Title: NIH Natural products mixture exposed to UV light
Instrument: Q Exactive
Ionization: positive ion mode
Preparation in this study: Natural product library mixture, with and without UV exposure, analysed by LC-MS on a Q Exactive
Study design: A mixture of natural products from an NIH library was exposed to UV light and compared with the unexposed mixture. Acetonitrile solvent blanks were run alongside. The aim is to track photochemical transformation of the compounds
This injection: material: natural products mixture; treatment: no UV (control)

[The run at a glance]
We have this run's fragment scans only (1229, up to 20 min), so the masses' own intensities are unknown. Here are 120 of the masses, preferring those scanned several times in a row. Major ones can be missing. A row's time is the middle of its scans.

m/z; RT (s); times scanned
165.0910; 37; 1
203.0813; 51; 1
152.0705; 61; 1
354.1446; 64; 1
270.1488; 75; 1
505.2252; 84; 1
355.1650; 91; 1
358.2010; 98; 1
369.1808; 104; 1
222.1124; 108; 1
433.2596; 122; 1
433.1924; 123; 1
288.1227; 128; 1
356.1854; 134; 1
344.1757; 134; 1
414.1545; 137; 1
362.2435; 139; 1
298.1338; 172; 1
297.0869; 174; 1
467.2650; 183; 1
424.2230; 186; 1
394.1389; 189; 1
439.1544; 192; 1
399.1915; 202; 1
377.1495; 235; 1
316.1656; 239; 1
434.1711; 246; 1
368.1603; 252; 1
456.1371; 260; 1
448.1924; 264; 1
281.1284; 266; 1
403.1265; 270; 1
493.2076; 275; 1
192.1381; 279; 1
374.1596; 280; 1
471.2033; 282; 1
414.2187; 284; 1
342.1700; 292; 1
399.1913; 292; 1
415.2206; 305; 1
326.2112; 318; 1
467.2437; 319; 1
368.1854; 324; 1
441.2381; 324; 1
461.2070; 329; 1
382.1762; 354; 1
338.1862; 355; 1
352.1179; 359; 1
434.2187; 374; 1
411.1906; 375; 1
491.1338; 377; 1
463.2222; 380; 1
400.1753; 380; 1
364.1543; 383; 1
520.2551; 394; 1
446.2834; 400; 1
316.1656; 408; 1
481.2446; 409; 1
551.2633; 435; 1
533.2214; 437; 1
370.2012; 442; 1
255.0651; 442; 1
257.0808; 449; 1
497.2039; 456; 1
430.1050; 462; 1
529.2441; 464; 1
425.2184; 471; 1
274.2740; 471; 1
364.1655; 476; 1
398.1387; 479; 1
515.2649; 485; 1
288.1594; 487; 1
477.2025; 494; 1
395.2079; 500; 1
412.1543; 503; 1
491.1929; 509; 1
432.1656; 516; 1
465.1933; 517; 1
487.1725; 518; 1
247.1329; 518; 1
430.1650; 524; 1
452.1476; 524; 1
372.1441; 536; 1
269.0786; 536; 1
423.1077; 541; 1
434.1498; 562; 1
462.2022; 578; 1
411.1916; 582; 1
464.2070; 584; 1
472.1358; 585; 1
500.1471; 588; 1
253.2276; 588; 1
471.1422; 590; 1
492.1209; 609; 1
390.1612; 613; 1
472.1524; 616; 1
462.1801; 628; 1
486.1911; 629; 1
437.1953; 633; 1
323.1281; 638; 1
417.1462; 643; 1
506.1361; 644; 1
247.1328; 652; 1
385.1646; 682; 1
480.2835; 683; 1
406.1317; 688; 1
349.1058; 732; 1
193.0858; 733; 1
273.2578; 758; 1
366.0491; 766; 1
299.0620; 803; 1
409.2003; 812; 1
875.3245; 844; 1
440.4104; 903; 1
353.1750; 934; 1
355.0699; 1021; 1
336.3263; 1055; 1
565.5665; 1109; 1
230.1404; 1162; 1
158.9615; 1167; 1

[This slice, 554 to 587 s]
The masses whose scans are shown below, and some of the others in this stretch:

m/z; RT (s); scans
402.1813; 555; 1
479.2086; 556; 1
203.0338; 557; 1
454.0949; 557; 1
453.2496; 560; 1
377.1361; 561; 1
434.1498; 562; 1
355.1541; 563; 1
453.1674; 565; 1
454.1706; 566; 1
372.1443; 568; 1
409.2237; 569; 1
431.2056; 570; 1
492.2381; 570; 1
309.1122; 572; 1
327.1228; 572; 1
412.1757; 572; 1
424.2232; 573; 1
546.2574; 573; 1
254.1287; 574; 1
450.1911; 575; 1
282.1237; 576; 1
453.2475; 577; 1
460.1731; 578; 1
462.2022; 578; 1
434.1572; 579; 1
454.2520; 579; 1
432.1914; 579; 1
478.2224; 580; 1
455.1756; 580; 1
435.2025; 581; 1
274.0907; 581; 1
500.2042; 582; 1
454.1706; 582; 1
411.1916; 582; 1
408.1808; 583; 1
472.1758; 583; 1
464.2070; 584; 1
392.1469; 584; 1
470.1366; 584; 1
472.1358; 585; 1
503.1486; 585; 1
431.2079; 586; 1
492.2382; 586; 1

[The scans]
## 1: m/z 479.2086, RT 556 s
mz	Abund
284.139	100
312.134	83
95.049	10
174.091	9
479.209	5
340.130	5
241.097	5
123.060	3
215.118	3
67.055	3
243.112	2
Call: Level 3: C26H27FN4O4 | [M+H]+ | C1Cc2c([nH]c3ccc(OC)cc23)C2(C)C(=O)N(C(C)C(=O)NCCc3ccc(F)cc3)C(=O)N12 or isomer.
Fragment ions:
- 123.060 = C8H8F+
- 174.091 = C11H12NO+
- 241.097 = C14H13N2O2+
- 243.112 = C14H15N2O2+
- 312.134 = C17H18N3O3+
- 479.209 = precursor

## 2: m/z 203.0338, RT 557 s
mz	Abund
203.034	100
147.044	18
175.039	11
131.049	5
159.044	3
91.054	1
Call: Likely formula C11H6O4 ([M+H]+, ion C11H7O4+). Estimated probability 0.99.
Fragment ions:
- 131.049 = C9H7O+
- 147.044 = C9H7O2+
- 159.044 = C10H7O2+
- 175.039 = C10H7O3+
- 203.034 = precursor
Candidates for C11H6O4 [M+H]+, with the chance of each:
- Bergaptol, O=c1ccc2c(O)c3ccoc3cc2o1 10%
- Isobergaptol, O=c1ccc2c(O)cc3occc3c2o1 9%
- O=c1ccc2cc3c(cc2o1)OC1OC31 7%
- Heratomol, O=c1ccc2cc(O)c3occc3c2o1 3%
- something else 71%

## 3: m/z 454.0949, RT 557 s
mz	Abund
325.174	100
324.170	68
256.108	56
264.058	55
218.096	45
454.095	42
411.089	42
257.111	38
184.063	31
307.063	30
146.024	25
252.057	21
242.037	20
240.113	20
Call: Precursor loses HNCO to 411.089. Formula: undetermined. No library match.

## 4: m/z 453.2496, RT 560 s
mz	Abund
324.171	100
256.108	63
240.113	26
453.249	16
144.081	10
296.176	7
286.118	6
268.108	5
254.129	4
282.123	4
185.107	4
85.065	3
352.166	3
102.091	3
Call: C25H32N4O4, [M+H]+: CC(C)CC(C(=O)NCC1CCCO1)N1C(=O)N2CCc3c([nH]c4ccccc34)C2(C)C1=O or an isomer (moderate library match).
Fragment ions:
- 144.081 = C10H10N+
- 185.107 = C12H13N2+
- 240.113 = C14H14N3O+
- 254.129 = C15H16N3O+
- 256.108 = C14H14N3O2+
- 268.108 = C15H14N3O2+
- 282.123 = C16H16N3O2+
- 286.118 = C15H16N3O3+
- 296.176 = C18H22N3O+
- 324.171 = C19H22N3O2+
- 453.249 = precursor

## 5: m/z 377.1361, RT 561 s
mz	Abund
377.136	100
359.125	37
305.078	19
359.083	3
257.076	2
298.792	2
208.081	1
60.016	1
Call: Tentatively Xanthoangelol D, C=C(C)C(O)Cc1c(OC)ccc(C(=O)C=Cc2ccc(O)cc2)c1O or a related isomer (C21H22O5, [M+Na]+). This ion alone may not settle the call. Estimated probability 0.60.
Fragment ions:
- 305.078 = C17H14NaO4+
- 359.125 = C21H20NaO4+
- 377.136 = precursor

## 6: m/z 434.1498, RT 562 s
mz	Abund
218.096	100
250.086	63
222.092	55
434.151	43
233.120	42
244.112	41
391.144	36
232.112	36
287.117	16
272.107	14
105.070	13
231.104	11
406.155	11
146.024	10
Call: Tentative composition C27H20N3O3+. Estimated probability 0.68.
Fragment ions:
- 105.070 = C8H9+
- 218.096 = C16H12N+
- 222.092 = C15H12NO+
- 231.104 = C17H13N+•
- 232.112 = C17H14N+
- 233.120 = C17H15N+•
- 244.112 = C18H14N+
- 250.086 = C16H12NO2+
- 272.107 = C19H14NO+
- 287.117 = C19H15N2O+
- 391.144 = C26H19N2O2+
- 406.155 = C26H20N3O2+
- 434.151 = precursor
Candidates for C27H21N3O4 [M+H-H2O]+, with the chance of each:
- Cc1ccc(C2c3[nH]c4ccccc4c3CC3C(=O)N(c4ccccc4C(=O)O)C(=O)N32)cc1 18%
- Cc1cccc(C2c3[nH]c4ccccc4c3CC3C(=O)N(c4ccccc4C(=O)O)C(=O)N32)c1 6%
- Cc1ccccc1C1c2[nH]c3ccccc3c2CC2C(=O)N(c3ccccc3C(=O)O)C(=O)N21 5%
- something else 71%

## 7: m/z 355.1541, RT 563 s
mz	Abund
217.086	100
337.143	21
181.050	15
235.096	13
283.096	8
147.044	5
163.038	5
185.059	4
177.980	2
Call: Elutes with scan 5, and the two masses fit one molecule, C21H22O5, as [M+Na]+ there and [M+H]+ here. So this ion is probably C21H23O5+.
Fragment ions:
- 147.044 = C9H7O2+
- 163.038 = C9H7O3+
- 181.050 = C9H9O4+
- 217.086 = C13H13O3+
- 235.096 = C13H15O4+
- 283.096 = C17H15O4+
- 337.143 = C21H21O4+

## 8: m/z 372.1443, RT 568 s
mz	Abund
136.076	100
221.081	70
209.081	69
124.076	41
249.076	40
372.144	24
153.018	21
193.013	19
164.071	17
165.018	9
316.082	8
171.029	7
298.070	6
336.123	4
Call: Level 3: C20H21NO6 | [M+H]+ | COc1cccc(NC(=O)COc2cc(O)c3c(c2)OC(C)(C)CC3=O)c1 or isomer Alternative with the same formula: COc1ccc(NC(=O)COc2cc(O)c3c(c2)OC(C)(C)CC3=O)cc1.
Fragment ions:
- 124.076 = C7H10NO+
- 136.076 = C8H10NO+
- 153.018 = C7H5O4+
- 164.071 = C9H10NO2+
- 165.018 = C8H5O4+
- 171.029 = C7H7O5+
- 193.013 = C9H5O5+
- 209.081 = C11H13O4+
- 221.081 = C12H13O4+
- 249.076 = C13H13O5+
- 298.070 = C16H12NO5+
- 316.082 = C16H14NO6+
- 372.144 = precursor

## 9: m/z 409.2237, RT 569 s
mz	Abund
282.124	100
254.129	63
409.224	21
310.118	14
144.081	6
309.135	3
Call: [M+H]+ of C23H28N4O3; probably CC(C(=O)NC1CCCCC1)N1C(=O)N2CCc3c([nH]c4ccccc34)C2(C)C1=O or a near isomer. Estimated probability 0.78.
Fragment ions:
- 144.081 = C10H10N+
- 254.129 = C15H16N3O+
- 282.124 = C16H16N3O2+
- 310.118 = C17H16N3O3+
- 409.224 = precursor

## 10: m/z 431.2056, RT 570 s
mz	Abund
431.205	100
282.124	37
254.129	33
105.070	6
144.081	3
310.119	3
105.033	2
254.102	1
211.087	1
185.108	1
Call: Elutes with scan 9, and the two masses fit one molecule, C23H28N4O3, as [M+H]+ there and [M+Na]+ here. [M+Na]+ of C23H28N4O3; probably CC(C(=O)NC1CCCCC1)N1C(=O)N2CCc3c([nH]c4ccccc34)C2(C)C1=O or a near isomer. This ion alone may not settle the call. Estimated probability 0.73.
Fragment ions:
- 105.033 = C7H5O+
- 105.070 = C8H9+
- 144.081 = C10H10N+
- 254.129 = C15H16N3O+
- 282.124 = C16H16N3O2+
- 310.119 = C17H16N3O3+
- 431.205 = precursor

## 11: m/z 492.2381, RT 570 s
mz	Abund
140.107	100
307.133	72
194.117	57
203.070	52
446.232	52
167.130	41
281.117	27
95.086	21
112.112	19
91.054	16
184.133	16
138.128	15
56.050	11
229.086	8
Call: Likely formula C29H33NO6 ([M+H]+, ion C29H34NO6+). Estimated probability 1.00.
Fragment ions:
- 56.050 = C3H6N+
- 91.054 = C7H7+
- 95.086 = C7H11+
- 112.112 = C7H14N+
- 138.128 = C9H16N+
- 140.107 = C8H14NO+
- 184.133 = C10H18NO2+
- 194.117 = C11H16NO2+
- 203.070 = C12H11O3+
- 229.086 = C14H13O3+
- 281.117 = C18H17O3+
- 307.133 = C20H19O3+
- 446.232 = C28H32NO4+
Candidates for C29H33NO6 [M+H]+, with the chance of each:
- Cc1c(Cc2ccccc2)c(=O)oc2c(C)c(OC(C)C(=O)NCC3CCC(C(=O)O)CC3)ccc12 18%
- Cc1cc(OC(C)C(=O)NCC2CCC(C(=O)O)CC2)c2c(C)c(Cc3ccccc3)c(=O)oc2c1 5%
- something else 77%

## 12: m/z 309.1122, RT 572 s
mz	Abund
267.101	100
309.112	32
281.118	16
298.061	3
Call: Tentative composition C19H17O4+. Estimated probability 0.86.
Fragment ions:
- 267.101 = C17H15O3+
- 281.118 = C18H17O3+
- 309.112 = precursor

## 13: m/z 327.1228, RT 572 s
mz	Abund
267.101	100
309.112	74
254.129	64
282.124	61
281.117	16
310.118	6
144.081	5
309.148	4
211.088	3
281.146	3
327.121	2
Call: [M+H]+ of C19H18O5, probably Cc1c(CCC(=O)O)c(=O)oc2cc3oc4c(c3cc12)CCCC4. Estimated probability 0.79.
Fragment ions:
- 267.101 = C17H15O3+ from *Cc1c(C)c2cc3c4c(oc3cc2oc1=O)CCCC4
- 281.117 = C18H17O3+
- 309.112 = C19H17O4+
- 327.121 = precursor
Candidates for C19H18O5 [M+H]+, with the chance of each:
- Cc1c(CCC(=O)O)c(=O)oc2cc3oc4c(c3cc12)CCCC4 79%
- something else 21%

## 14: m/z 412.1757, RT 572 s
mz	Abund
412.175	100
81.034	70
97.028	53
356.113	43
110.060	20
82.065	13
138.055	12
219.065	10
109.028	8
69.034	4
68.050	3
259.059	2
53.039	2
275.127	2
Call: Likely formula C23H25NO6 ([M+H]+, ion C23H26NO6+). Estimated probability 1.00.
Fragment ions:
- 68.050 = C4H6N+
- 69.034 = C4H5O+
- 81.034 = C5H5O+
- 82.065 = C5H8N+
- 97.028 = C5H5O2+
- 109.028 = C6H5O2+
- 110.060 = C6H8NO+
- 138.055 = C7H8NO2+
- 219.065 = C12H11O4+
- 356.113 = C19H18NO6+
- 412.175 = precursor
Candidates for C23H25NO6 [M+H]+, with the chance of each:
- CCc1cc(=O)oc2c3c(cc(OCC(=O)NCc4ccco4)c12)OC(C)(C)CC3 26%
- Cc1c(C)c2c(OCC(=O)NCc3ccco3)cc3c(c2oc1=O)CCC(C)(C)O3 21%
- something else 53%

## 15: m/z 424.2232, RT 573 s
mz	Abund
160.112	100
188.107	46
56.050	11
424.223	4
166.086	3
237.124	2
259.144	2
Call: Likely formula C24H29N3O4 ([M+H]+, ion C24H30N3O4+). Estimated probability 0.98.
Fragment ions:
- 56.050 = C3H6N+
- 160.112 = C11H14N+
- 188.107 = C12H14NO+
- 424.223 = precursor
Candidates for C24H29N3O4 [M+H]+, with the chance of each:
- CC(NC(=O)C1(c2ccccc2)CCNCC1)C(=O)NC(Cc1ccccc1)C(=O)O (in silico) 19%
- something else 81%

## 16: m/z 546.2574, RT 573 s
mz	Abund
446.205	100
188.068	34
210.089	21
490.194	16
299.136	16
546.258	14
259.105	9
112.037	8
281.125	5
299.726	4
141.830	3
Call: [M+Na]+ of C29H37N3O6; probably CC(NC(=O)C1(c2ccccc2)CCN(C(=O)OC(C)(C)C)CC1)C(=O)NC(Cc1ccccc1)C(=O)O or a near isomer. Estimated probability 0.75.
Fragment ions:
- 112.037 = C3H7NNaO2+
- 188.068 = C9H11NNaO2+
- 210.089 = C12H13NNaO+
- 259.105 = C12H16N2NaO3+
- 281.125 = C15H18N2NaO2+
- 299.136 = C15H20N2NaO3+
- 446.205 = C24H29N3NaO4+
- 490.194 = C25H29N3NaO6+
- 546.258 = precursor

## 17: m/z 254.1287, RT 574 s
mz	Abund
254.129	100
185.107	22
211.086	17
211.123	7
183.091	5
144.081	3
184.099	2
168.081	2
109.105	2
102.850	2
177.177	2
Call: Ion formula C15H16N3O+; adduct and structure open. Estimated probability 0.98.
Fragment ions:
- 144.081 = C10H10N+
- 168.081 = C12H10N+
- 183.091 = C12H11N2+
- 184.099 = C12H12N2+•
- 185.107 = C12H13N2+
- 211.086 = C13H11N2O+
- 211.123 = C14H15N2+
- 254.129 = precursor

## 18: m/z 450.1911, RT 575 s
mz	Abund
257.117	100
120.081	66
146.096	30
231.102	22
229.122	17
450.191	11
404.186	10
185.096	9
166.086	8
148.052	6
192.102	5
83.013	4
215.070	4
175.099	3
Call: Level 2: C26H27NO6 | [M+H]+ | O=C(O)C(Cc1ccccc1)NC(=O)C(C)Oc1ccc2c3c(c(=O)oc2c1C)CCCC3.
Fragment ions:
- 83.013 = C4H3O2+
- 120.081 = C8H10N+ phenylalanine immonium
- 146.096 = C10H12N+
- 166.086 = C9H12NO2+ from *NC(Cc1ccccc1)C(=O)O
- 185.096 = C13H13O+
- 192.102 = C11H14NO2+
- 215.070 = C13H11O3+
- 229.122 = C15H17O2+
- 231.102 = C14H15O3+ from *Oc1ccc2c3c(c(=O)oc2c1C)CCCC3
- 257.117 = C16H17O3+ from *C(C)Oc1ccc2c3c(c(=O)oc2c1C)CCCC3
- 404.186 = C25H26NO4+
- 450.191 = precursor

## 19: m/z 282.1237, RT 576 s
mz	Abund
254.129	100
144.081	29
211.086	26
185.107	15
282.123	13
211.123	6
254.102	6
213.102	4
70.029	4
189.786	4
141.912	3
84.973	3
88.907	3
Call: Ion formula C16H16N3O2+; adduct and structure open. Estimated probability 0.99.
Fragment ions:
- 144.081 = C10H10N+
- 185.107 = C12H13N2+
- 211.086 = C13H11N2O+
- 211.123 = C14H15N2+
- 213.102 = C13H13N2O+
- 254.129 = C15H16N3O+
- 282.123 = precursor
Candidates for C16H15N3O2 [M+H]+, with the chance of each:
- C=CN1C(=O)N2CCc3c([nH]c4ccccc34)C2(C)C1=O (in silico) 7%
- C=C1NC(=O)C2(C)c3[nH]c4ccccc4c3CCN2C1=O (in silico) 5%
- something else 88%

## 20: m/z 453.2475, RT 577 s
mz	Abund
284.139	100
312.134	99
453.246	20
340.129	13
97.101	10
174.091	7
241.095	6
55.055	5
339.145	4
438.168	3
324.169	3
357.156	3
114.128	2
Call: Tentatively COc1ccc2[nH]c3c(c2c1)CCN1C(=O)N(C(C)C(=O)NC2CCCCC2C)C(=O)C31C or a related isomer (C25H32N4O4, [M+H]+). Estimated probability 0.56.
Fragment ions:
- 55.055 = C4H7+
- 97.101 = C7H13+
- 174.091 = C11H12NO+
- 284.139 = C16H18N3O2+
- 312.134 = C17H18N3O3+
- 340.129 = C18H18N3O4+
- 453.246 = precursor

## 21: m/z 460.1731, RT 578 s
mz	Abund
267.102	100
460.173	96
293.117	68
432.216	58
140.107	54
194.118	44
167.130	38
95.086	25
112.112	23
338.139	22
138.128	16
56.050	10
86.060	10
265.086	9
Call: Small ions: 140.107 C8H14NO+, 138.128 C9H16N+, 112.112 C7H14N+, 95.086 C7H11+, 86.060 C4H8NO+. Formula: undetermined. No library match.

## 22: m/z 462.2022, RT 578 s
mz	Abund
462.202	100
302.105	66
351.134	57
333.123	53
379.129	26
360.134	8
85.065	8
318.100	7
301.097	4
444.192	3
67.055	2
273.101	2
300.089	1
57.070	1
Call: C26H27N3O5, [M+H]+: COc1cc(-c2nc(C(=O)NCC3CCCO3)cc3c2[nH]c2ccccc23)cc(OC)c1OC or an isomer (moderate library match).
Fragment ions:
- 301.097 = C19H13N2O2+
- 302.105 = C19H14N2O2+•
- 318.100 = C19H14N2O3+•
- 333.123 = C20H17N2O3+
- 351.134 = C20H19N2O4+
- 360.134 = C21H18N3O3+
- 379.129 = C21H19N2O5+
- 444.192 = C26H26N3O4+
- 462.202 = precursor

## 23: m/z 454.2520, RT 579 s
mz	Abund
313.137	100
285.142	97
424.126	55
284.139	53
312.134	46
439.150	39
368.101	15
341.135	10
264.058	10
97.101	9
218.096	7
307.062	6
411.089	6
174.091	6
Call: Tentative composition C25H33N4O4+. What was isolated is the M+1 isotope of that ion.

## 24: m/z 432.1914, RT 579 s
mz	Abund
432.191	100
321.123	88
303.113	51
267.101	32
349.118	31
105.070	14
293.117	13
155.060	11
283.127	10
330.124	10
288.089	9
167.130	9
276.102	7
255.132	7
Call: Likely formula C25H25N3O4 ([M+H]+, ion C25H26N3O4+). Estimated probability 0.96.
Fragment ions:
- 105.070 = C8H9+
- 155.060 = C10H7N2+
- 267.101 = C17H15O3+
- 276.102 = C18H14NO2+
- 288.089 = C18H12N2O2+•
- 293.117 = C19H17O3+
- 303.113 = C19H15N2O2+
- 321.123 = C19H17N2O3+
- 330.124 = C20H16N3O2+
- 349.118 = C20H17N2O4+
- 432.191 = precursor
Candidates for C25H25N3O4 [M+H]+, with the chance of each:
- COc1ccc(OC)c(-c2nc(C(=O)NCC3CCCO3)cc3c2[nH]c2ccccc23)c1 22%
- COc1ccc(-c2nc(C(=O)NCC3CCCO3)cc3c2[nH]c2ccccc23)c(OC)c1 19%
- something else 59%

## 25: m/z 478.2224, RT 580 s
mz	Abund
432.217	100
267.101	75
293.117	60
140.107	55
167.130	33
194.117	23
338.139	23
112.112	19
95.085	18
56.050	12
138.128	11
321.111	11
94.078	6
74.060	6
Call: Tentative: 4-[[[(2S)-2-(6-ethyl-2-oxo-4-phenylchromen-7-yl)oxypropanoyl]amino]methyl]cyclohexane-1-carboxylic acid (C28H31NO6, [M+H]+), CCc1cc2c(-c3ccccc3)cc(=O)oc2cc1OC(C)C(=O)NCC1CCC(C(=O)O)CC1, or a close isomer.
Fragment ions:
- 95.085 = C7H11+
- 112.112 = C7H14N+
- 138.128 = C9H16N+
- 140.107 = C8H14NO+
- 194.117 = C11H16NO2+
- 267.101 = C17H15O3+
- 293.117 = C19H17O3+
- 321.111 = C20H17O4+
- 338.139 = C20H20NO4+
- 432.217 = C27H30NO4+

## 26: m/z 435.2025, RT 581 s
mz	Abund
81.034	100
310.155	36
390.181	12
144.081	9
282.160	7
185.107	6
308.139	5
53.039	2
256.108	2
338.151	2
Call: [M+H]+ of C24H26N4O4: CC(C)C(C(=O)NCc1ccco1)N1C(=O)N2CCc3c([nH]c4ccccc34)C2(C)C1=O, or an isomer much like it. Estimated probability 0.93. Class: Carboxylic acids and derivatives.
Fragment ions:
- 81.034 = C5H5O+
- 144.081 = C10H10N+
- 185.107 = C12H13N2+
- 282.160 = C17H20N3O+
- 308.139 = C18H18N3O2+
- 310.155 = C18H20N3O2+
- 390.181 = C23H24N3O3+

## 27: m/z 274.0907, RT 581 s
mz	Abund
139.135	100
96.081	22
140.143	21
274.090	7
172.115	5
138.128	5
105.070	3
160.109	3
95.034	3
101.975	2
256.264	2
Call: Small ions: 96.081 C6H10N+. Formula: undetermined. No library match.

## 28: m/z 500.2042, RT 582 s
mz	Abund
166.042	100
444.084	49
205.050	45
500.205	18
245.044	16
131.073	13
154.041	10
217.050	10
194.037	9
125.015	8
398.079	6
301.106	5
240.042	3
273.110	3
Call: Appears at about the same time as scan 25, and together they fit one molecule, C28H31NO6, as [M+H]+ there and [M+Na]+ here. Without that clue: [M+Na]+ of C28H31NO6, probably CCc1cc2c(-c3ccccc3)cc(=O)oc2cc1OC(C)C(=O)NCC1CCC(C(=O)O)CC1. This ion alone may not settle the call. Estimated probability 0.77.
Fragment ions:
- 131.073 = C9H9N+•
- 154.041 = C11H6O+•
- 205.050 = C11H9O4+
- 217.050 = C12H9O4+
- 245.044 = C13H9O5+
- 301.106 = C17H17O5+
- 500.205 = precursor

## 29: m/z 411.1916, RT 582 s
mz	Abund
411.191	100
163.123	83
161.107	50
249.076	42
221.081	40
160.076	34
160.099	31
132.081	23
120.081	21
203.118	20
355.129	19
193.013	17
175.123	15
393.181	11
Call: [M+H]+ of C23H26N2O5; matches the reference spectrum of CC1(C)CC(=O)c2c(O)cc(OCC(=O)N3CCN(c4ccccc4)CC3)cc2O1.
Fragment ions:
- 120.081 = C8H10N+
- 132.081 = C9H10N+
- 160.076 = C10H10NO+
- 160.099 = C10H12N2+•
- 161.107 = C10H13N2+ from *N1CCN(c2ccccc2)CC1
- 163.123 = C10H15N2+ from *N1CCN(c2ccccc2)CC1
- 175.123 = C11H15N2+
- 193.013 = C9H5O5+
- 203.118 = C12H15N2O+ from *CC(=O)N1CCN(c2ccccc2)CC1
- 221.081 = C12H13O4+ from *COc1cc(O)c2c(c1)OC(C)(C)CC2=O
- 249.076 = C13H13O5+ from *C(=O)COc1cc(O)c2c(c1)OC(C)(C)CC2=O
- 355.129 = C19H19N2O5+
- 393.181 = C23H25N2O4+
- 411.191 = precursor

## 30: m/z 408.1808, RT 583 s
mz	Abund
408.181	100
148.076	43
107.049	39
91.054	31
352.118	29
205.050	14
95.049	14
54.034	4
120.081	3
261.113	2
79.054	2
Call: [M+H]+ of C24H25NO5, probably Cc1cc(=O)oc2c3c(cc(OCC(=O)NCc4ccccc4)c12)OC(C)(C)CC3. Estimated probability 0.77.
Fragment ions:
- 54.034 = C3H4N+
- 79.054 = C6H7+ from *c1ccccc1
- 91.054 = C7H7+ benzyl/tropylium
- 95.049 = C6H7O+
- 107.049 = C7H7O+ hydroxybenzyl
- 120.081 = C8H10N+
- 148.076 = C9H10NO+ from *CC(=O)NCc1ccccc1
- 205.050 = C11H9O4+
- 261.113 = C15H17O4+ from *Oc1cc2c(c3oc(=O)cc(C)c13)CCC(C)(C)O2
- 352.118 = C20H18NO5+
- 408.181 = precursor
Candidates for C24H25NO5 [M+H]+, with the chance of each:
- Cc1cc(=O)oc2c3c(cc(OCC(=O)NCc4ccccc4)c12)OC(C)(C)CC3 77%
- something else 23%

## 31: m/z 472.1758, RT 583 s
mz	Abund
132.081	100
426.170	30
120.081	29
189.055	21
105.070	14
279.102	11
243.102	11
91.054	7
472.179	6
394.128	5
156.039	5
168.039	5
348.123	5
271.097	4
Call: C28H25NO6, [M+H]+, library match (level 2). SMILES Cc1c(Cc2ccccc2)c(=O)oc2cc(OCC(=O)NC(Cc3ccccc3)C(=O)O)ccc12.
Fragment ions:
- 91.054 = C7H7+ benzyl/tropylium
- 105.070 = C8H9+
- 120.081 = C8H10N+ phenylalanine immonium
- 132.081 = C9H10N+
- 189.055 = C11H9O3+
- 279.102 = C18H15O3+ from *COc1ccc2c(C)c(Cc3ccccc3)c(=O)oc2c1
- 348.123 = C21H18NO4+
- 394.128 = C22H20NO6+
- 426.170 = C27H24NO4+
- 472.179 = precursor

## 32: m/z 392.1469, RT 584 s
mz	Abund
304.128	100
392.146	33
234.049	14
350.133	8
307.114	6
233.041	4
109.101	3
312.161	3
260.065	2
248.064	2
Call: Tentative composition C21H23NNaO5+.

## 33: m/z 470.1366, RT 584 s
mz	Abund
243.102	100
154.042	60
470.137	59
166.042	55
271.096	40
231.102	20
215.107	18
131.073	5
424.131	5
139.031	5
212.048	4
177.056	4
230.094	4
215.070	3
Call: C25H24ClNO6, [M+H]+: Cc1cc(OCC(=O)NC(Cc2ccc(Cl)cc2)C(=O)O)c2c3c(c(=O)oc2c1)CCCC3 or an isomer (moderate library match).
Fragment ions:
- 139.031 = C8H8Cl+
- 154.042 = C8H9ClN+
- 166.042 = C9H9ClN+
- 215.070 = C13H11O3+
- 215.107 = C14H15O2+
- 230.094 = C11H17ClNO2+
- 231.102 = C14H15O3+
- 243.102 = C15H15O3+
- 271.096 = C16H15O4+
- 470.137 = precursor

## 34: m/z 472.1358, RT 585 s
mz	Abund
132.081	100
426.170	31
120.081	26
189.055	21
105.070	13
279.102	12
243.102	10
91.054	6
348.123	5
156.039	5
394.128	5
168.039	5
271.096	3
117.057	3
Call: Small ions: 132.081 C9H10N+, 120.081 C8H10N+, 105.070 C8H9+, 91.054 C7H7+. Often a marker: 120.081 (phenylalanine immonium); isomers are possible. Formula: undetermined. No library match.

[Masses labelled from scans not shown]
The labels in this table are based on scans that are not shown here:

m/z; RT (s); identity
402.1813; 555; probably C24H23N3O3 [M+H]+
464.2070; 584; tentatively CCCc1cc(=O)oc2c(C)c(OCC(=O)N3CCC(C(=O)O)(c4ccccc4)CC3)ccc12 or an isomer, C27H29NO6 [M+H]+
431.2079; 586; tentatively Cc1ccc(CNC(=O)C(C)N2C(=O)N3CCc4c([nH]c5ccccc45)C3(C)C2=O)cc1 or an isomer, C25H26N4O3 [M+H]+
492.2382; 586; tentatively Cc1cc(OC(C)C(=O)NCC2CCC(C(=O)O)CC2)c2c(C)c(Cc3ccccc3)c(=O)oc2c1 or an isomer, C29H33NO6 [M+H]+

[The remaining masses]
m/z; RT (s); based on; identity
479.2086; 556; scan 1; tentatively COc1ccc2[nH]c3c(c2c1)CCN1C(=O)N(C(C)C(=O)NCCc2ccc(F)cc2)C(=O)C31C or an isomer, C26H27FN4O4 [M+H]+
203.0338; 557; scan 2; probably C11H6O4 [M+H]+
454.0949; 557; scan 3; unassigned
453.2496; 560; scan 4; tentatively CC(C)CC(C(=O)NCC1CCCO1)N1C(=O)N2CCc3c([nH]c4ccccc34)C2(C)C1=O or an isomer, C25H32N4O4 [M+H]+
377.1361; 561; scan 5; tentatively Xanthoangelol D or an isomer, C21H22O5 [M+Na]+
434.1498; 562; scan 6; tentatively C27H20N3O3+
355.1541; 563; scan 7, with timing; probably [M+H]+ of the molecule that gives 377.1361 (tentatively Xanthoangelol D or an isomer)
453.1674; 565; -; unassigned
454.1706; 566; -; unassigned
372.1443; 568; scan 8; tentatively COc1cccc(NC(=O)COc2cc(O)c3c(c2)OC(C)(C)CC3=O)c1 or an isomer, C20H21NO6 [M+H]+
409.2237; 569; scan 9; likely CC(C(=O)NC1CCCCC1)N1C(=O)N2CCc3c([nH]c4ccccc34)C2(C)C1=O or an isomer, C23H28N4O3 [M+H]+
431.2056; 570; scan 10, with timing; probably [M+Na]+ of the molecule that gives 409.2237 (C23H28N4O3)
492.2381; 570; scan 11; probably C29H33NO6 [M+H]+
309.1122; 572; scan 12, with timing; probably [M+H-H2O]+ of the molecule that gives 327.1228 (likely Cc1c(CCC(=O)O)c(=O)oc2cc3oc4c(c3cc12)CCCC4)
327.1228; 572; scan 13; likely Cc1c(CCC(=O)O)c(=O)oc2cc3oc4c(c3cc12)CCCC4, C19H18O5 [M+H]+
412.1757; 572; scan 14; probably C23H25NO6 [M+H]+
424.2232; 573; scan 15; probably C24H29N3O4 [M+H]+
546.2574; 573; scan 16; likely CC(NC(=O)C1(c2ccccc2)CCN(C(=O)OC(C)(C)C)CC1)C(=O)NC(Cc1ccccc1)C(=O)O or an isomer, C29H37N3O6 [M+Na]+
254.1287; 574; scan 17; C15H16N3O+
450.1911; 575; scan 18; putatively Cc1c(OC(C)C(=O)NC(Cc2ccccc2)C(=O)O)ccc2c3c(c(=O)oc12)CCCC3, C26H27NO6 [M+H]+
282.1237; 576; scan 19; C16H16N3O2+
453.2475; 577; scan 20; tentatively COc1ccc2[nH]c3c(c2c1)CCN1C(=O)N(C(C)C(=O)NC2CCCCC2C)C(=O)C31C or an isomer, C25H32N4O4 [M+H]+
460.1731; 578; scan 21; unassigned
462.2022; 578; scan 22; tentatively COc1cc(-c2nc(C(=O)NCC3CCCO3)cc3c2[nH]c2ccccc23)cc(OC)c1OC or an isomer, C26H27N3O5 [M+H]+
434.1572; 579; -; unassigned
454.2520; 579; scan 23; perhaps an isotope peak of C25H33N4O4+
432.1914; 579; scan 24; probably C25H25N3O4 [M+H]+
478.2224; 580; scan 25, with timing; tentatively 4-[[[(2S)-2-(6-ethyl-2-oxo-4-phenylchromen-7-yl)oxypropanoyl]amino]methyl]cyclohexane-1-carboxylic acid or an isomer, C28H31NO6 [M+H]+, though it may just be [M+H]+ of the molecule that gives 500.2042 (C28H31NO6)
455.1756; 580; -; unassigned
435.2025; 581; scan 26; CC(C)C(C(=O)NCc1ccco1)N1C(=O)N2CCc3c([nH]c4ccccc34)C2(C)C1=O or an isomer, C24H26N4O4 [M+H]+
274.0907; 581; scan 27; unassigned
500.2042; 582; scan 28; likely CCc1cc2c(-c3ccccc3)cc(=O)oc2cc1OC(C)C(=O)NCC1CCC(C(=O)O)CC1, C28H31NO6 [M+Na]+
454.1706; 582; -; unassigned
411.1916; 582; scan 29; putatively CC1(C)CC(=O)c2c(O)cc(OCC(=O)N3CCN(c4ccccc4)CC3)cc2O1, C23H26N2O5 [M+H]+
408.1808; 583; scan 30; likely Cc1cc(=O)oc2c3c(cc(OCC(=O)NCc4ccccc4)c12)OC(C)(C)CC3, C24H25NO5 [M+H]+
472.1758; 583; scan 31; putatively Cc1c(Cc2ccccc2)c(=O)oc2cc(OCC(=O)NC(Cc3ccccc3)C(=O)O)ccc12, C28H25NO6 [M+H]+
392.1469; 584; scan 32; tentatively C21H23NNaO5+
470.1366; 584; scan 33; tentatively Cc1cc(OCC(=O)NC(Cc2ccc(Cl)cc2)C(=O)O)c2c3c(c(=O)oc2c1)CCCC3 or an isomer, C25H24ClNO6 [M+H]+
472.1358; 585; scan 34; unassigned
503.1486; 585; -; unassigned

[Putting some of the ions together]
- At 561 s, 2 masses probably come from one molecule, tentatively Xanthoangelol D or an isomer (C21H22O5): 377.1361 [M+Na]+ and 355.1541 [M+H]+.
- At 569 s, 2 masses probably come from one molecule, likely CC(C(=O)NC1CCCCC1)N1C(=O)N2CCc3c([nH]c4ccccc34)C2(C)C1=O or an isomer (C23H28N4O3): 409.2237 [M+H]+ and 431.2056 [M+Na]+.
- At 572 s, 2 masses probably come from one molecule, likely Cc1c(CCC(=O)O)c(=O)oc2cc3oc4c(c3cc12)CCCC4 (C19H18O5): 327.1228 [M+H]+ and 309.1122 [M+H-H2O]+.